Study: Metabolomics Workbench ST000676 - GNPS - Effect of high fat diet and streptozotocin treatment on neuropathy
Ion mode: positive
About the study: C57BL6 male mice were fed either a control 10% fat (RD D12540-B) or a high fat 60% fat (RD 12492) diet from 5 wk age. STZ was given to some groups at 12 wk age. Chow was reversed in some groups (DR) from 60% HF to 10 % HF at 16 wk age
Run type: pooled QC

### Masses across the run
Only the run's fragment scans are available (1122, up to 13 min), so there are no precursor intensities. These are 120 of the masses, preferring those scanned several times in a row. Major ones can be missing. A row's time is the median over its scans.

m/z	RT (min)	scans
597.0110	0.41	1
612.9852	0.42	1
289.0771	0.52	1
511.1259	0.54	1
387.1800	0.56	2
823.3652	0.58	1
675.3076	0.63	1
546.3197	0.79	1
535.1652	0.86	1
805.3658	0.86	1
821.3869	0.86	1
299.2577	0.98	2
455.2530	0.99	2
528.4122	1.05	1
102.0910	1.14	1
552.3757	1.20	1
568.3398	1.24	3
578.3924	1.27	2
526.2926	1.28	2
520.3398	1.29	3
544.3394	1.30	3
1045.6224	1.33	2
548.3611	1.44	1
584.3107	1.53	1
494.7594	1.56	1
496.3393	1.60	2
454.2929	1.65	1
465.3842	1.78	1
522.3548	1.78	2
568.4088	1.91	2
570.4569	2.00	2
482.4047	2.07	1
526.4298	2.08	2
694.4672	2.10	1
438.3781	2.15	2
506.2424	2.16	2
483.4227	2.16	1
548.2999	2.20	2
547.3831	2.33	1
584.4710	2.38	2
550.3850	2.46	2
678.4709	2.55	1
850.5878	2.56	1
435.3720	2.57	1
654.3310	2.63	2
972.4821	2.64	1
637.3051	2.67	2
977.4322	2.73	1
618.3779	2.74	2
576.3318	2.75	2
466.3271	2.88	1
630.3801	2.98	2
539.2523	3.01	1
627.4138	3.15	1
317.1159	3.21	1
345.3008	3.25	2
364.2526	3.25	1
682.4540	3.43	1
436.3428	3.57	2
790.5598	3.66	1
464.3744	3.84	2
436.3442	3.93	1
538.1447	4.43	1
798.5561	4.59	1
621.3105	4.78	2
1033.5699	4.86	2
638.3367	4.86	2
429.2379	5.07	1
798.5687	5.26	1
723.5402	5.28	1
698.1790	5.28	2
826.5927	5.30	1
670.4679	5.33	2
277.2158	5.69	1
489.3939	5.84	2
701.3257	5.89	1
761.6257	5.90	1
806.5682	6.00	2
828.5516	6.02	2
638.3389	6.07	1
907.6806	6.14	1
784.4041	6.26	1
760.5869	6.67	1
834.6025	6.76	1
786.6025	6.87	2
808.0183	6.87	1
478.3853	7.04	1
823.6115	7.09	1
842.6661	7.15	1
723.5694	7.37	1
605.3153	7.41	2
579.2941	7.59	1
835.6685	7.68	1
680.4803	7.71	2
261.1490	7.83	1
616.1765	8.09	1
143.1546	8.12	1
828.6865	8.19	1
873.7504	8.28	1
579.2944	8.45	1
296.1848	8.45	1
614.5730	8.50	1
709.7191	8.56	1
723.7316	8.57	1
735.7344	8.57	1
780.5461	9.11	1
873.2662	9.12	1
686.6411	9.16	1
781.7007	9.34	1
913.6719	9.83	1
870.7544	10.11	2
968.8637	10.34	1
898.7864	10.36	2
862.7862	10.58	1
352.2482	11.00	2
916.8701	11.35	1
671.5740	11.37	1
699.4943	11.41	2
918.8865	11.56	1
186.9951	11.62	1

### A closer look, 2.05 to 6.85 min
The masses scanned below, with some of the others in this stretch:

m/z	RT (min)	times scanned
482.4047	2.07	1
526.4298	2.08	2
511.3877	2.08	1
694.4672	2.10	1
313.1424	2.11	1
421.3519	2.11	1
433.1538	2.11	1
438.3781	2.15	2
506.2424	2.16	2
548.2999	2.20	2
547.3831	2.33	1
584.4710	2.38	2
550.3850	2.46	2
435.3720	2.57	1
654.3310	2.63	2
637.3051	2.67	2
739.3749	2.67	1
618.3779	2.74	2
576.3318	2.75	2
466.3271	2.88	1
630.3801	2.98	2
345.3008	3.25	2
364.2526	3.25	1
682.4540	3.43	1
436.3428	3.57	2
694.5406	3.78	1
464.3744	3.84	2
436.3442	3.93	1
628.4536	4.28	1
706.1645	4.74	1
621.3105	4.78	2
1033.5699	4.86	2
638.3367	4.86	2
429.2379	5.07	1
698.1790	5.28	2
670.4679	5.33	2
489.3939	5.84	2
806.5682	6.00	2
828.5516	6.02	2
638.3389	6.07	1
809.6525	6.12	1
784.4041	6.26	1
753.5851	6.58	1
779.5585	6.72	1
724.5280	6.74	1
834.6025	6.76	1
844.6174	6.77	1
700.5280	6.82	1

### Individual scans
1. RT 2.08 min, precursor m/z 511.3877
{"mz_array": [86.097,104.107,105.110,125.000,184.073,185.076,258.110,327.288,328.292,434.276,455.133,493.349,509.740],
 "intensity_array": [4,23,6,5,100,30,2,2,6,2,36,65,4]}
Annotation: Ion C25H56N2O6P+, likely [M+NH4]+ of C25H52NO6P; structure open.

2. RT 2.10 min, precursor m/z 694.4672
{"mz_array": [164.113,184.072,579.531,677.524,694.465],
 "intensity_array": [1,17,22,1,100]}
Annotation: Tentative composition C35H69NO10P+.

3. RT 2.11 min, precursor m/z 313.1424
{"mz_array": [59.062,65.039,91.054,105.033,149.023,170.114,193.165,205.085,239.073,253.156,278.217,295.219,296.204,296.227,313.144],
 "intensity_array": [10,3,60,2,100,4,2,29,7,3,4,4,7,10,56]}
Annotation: [M+H]+ of C19H20O4; probably Benzyl butyl phthalate, CCCCOC(=O)c1ccccc1C(=O)OCc1ccccc1 or a near isomer. Confidence 0.71.

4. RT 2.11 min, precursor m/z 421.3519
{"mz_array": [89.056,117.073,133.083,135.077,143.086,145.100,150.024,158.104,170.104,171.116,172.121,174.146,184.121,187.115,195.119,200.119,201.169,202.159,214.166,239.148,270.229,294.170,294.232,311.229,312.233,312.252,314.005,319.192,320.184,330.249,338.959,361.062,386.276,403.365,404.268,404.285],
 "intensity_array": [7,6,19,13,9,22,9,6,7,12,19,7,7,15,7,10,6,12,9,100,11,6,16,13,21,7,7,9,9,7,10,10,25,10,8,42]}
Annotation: Small ions: 145.100 C11H13+, 143.086 C11H11+.

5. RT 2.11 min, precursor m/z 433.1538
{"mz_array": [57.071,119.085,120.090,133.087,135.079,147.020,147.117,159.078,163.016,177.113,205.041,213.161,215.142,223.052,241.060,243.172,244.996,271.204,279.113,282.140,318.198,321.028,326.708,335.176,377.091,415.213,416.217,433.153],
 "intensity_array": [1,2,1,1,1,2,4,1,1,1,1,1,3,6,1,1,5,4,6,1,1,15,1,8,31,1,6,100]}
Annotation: Candidate ion formulas, none certain: C24H27NaO4P+, score 0.10. Losses from the precursor: C4H8 to 377.091, H3PO4 to 335.176. Small ions: 147.117 C11H15+, 119.085 C9H11+.

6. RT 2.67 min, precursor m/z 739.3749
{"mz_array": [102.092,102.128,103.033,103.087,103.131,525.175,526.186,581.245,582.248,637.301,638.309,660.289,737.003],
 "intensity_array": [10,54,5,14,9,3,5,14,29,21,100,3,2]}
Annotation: Small ions: 103.087 C4H11N2O+, 102.128 C6H16N+, 102.092 C5H12NO+.

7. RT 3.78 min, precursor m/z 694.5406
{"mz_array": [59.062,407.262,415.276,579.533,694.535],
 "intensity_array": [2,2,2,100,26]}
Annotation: Tentative composition C37H77NO8P+. A better scan would help confirm this.

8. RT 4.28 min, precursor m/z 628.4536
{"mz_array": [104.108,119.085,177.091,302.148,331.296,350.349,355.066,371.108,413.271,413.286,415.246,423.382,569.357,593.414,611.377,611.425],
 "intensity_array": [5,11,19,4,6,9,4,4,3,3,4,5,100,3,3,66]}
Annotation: Losses from the precursor: NH3 to 611.425. Small ions: 119.085 C9H11+.

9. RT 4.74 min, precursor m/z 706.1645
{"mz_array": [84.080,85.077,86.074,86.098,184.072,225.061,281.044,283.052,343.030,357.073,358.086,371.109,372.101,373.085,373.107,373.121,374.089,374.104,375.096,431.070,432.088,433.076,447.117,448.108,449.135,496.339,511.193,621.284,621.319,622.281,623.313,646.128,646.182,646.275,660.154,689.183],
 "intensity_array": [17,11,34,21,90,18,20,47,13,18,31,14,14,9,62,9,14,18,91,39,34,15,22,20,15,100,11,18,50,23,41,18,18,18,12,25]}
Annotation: Small ions: 85.077 C4H9N2+, 84.080 C5H10N+. Possible markers: 84.080 (lysine or pipecolate immonium).

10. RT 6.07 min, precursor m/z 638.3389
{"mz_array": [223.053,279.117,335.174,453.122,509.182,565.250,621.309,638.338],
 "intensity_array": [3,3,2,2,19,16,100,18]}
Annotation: Assigned ions: 621.309 C33H51O7P2+, 565.250 C29H43O7P2+. Tentative composition C33H54NO7P2+. Confidence 0.59.

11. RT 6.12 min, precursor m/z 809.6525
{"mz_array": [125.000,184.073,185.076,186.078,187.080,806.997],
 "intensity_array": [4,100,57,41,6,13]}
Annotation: Assigned ions: 184.073 C5H15NO4P+, 125.000 C2H6O4P+. Ion C47H90N2O6P+, likely [M+H]+ of C47H89N2O6P; structure open. Confidence 0.76.

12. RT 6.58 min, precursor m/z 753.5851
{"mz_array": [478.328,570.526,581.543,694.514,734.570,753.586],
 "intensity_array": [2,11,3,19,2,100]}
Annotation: Peaks explained: 694.514 C38H74NNaO6P+, 570.526 C38H68NO2+. Ion C41H83N2NaO6P+, likely [M+Na]+ of C41H83N2O6P; structure open. Confidence 0.84.

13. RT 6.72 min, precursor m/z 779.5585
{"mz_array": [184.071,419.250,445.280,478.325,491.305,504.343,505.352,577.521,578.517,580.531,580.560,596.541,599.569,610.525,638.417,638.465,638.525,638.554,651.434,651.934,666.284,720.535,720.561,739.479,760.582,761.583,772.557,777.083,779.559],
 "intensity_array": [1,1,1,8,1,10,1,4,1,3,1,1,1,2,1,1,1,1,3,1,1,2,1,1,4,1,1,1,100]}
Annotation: Tentative composition C43H81NaO8P+. This ion alone may not settle the call.

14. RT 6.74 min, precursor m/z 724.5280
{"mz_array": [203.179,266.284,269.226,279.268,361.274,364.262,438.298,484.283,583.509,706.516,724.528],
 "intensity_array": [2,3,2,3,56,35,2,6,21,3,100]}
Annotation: Tentatively the lipid PE O-36:5 (C41H74NO7P, [M+H]+). Confidence 0.59.

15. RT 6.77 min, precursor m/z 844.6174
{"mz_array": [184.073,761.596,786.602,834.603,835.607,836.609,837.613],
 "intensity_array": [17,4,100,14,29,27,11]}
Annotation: Tentative composition C48H88NNaO7P+. A better scan would help confirm this. Some main peaks are unassigned, so the spectrum may be mixed.

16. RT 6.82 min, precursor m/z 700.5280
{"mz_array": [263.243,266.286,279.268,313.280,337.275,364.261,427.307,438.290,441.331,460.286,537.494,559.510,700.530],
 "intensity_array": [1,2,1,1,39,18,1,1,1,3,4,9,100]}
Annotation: Assigned ions: 559.510 C37H67O3+, 337.275 C21H37O3+, 266.286 C18H36N+. Tentatively the lipid PE O-34:3 (C39H74NO7P, [M+H]+). Confidence 0.58.

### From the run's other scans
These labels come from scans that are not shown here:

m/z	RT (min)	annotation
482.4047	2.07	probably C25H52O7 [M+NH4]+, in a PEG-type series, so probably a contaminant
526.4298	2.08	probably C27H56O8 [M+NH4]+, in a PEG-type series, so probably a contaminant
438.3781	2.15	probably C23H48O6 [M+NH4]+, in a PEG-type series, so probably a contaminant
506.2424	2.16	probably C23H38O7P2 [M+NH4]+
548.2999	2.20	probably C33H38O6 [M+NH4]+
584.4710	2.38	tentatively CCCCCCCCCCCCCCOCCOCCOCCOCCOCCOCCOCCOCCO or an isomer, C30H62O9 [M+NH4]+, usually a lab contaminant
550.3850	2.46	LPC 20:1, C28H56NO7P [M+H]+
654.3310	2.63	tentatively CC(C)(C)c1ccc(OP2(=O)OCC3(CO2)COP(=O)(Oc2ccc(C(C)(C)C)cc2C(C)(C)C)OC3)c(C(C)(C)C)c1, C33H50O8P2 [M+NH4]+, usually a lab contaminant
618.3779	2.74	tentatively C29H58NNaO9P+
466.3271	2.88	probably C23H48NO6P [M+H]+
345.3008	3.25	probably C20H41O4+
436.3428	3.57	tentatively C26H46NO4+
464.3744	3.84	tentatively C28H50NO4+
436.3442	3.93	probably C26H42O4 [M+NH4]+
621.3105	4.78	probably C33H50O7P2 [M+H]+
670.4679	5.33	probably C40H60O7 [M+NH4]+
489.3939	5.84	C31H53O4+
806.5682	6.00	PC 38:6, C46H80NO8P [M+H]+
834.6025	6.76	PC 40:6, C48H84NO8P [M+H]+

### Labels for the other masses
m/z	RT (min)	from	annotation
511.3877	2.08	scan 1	probably C25H52NO6P [M+NH4]+
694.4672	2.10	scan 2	tentatively C35H69NO10P+
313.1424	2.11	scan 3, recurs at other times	likely Benzyl butyl phthalate or an isomer, C19H20O4 [M+H]+, usually a lab contaminant (perhaps background, or a peak's tail)
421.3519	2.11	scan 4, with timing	probably [M+H]+ of the molecule that gives 438.3781 (C23H48O6), in a PEG-type series, so probably a contaminant
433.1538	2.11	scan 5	not assigned
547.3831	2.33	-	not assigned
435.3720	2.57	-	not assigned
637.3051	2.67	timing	probably [M+H]+ of the molecule that gives 654.3310 (C33H50O8P2), usually a lab contaminant
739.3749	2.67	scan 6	not assigned
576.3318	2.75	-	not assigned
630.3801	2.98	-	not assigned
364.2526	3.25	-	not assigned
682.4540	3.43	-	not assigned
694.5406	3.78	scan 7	tentatively C37H77NO8P+
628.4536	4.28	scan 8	not assigned
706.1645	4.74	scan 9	not assigned
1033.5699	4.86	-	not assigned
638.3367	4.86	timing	probably [M+NH4]+ of the molecule that gives 621.3105 (C33H50O7P2)
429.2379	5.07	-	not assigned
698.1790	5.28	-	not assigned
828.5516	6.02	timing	probably [M+Na]+ of the molecule that gives 806.5682 (PC 38:6)
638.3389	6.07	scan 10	tentatively C33H54NO7P2+
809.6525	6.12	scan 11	probably C47H89N2O6P [M+H]+
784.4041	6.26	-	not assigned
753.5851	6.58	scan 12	probably C41H83N2O6P [M+Na]+
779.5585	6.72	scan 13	tentatively C43H81NaO8P+
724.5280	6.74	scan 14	tentatively PE O-36:5, C41H74NO7P [M+H]+
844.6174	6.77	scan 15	tentatively C48H88NNaO7P+ (the spectrum may be mixed)
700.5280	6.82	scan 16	tentatively PE O-34:3, C39H74NO7P [M+H]+

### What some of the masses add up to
- At 2.15 min, 2 masses probably come from one molecule, C23H48O6, in a PEG-type series, so probably a contaminant: 438.3781 [M+NH4]+ and 421.3519 [M+H]+.
- At 2.63 min, 2 masses probably come from one molecule, tentatively CC(C)(C)c1ccc(OP2(=O)OCC3(CO2)COP(=O)(Oc2ccc(C(C)(C)C)cc2C(C)(C)C)OC3)c(C(C)(C)C)c1 (C33H50O8P2), usually a lab contaminant: 654.3310 [M+NH4]+ and 637.3051 [M+H]+.
- At 4.78 min, 2 masses probably come from one molecule, C33H50O7P2: 621.3105 [M+H]+ and 638.3367 [M+NH4]+.
- At 6.00 min, 2 masses probably come from one molecule, PC 38:6 (C46H80NO8P): 806.5682 [M+H]+ and 828.5516 [M+Na]+.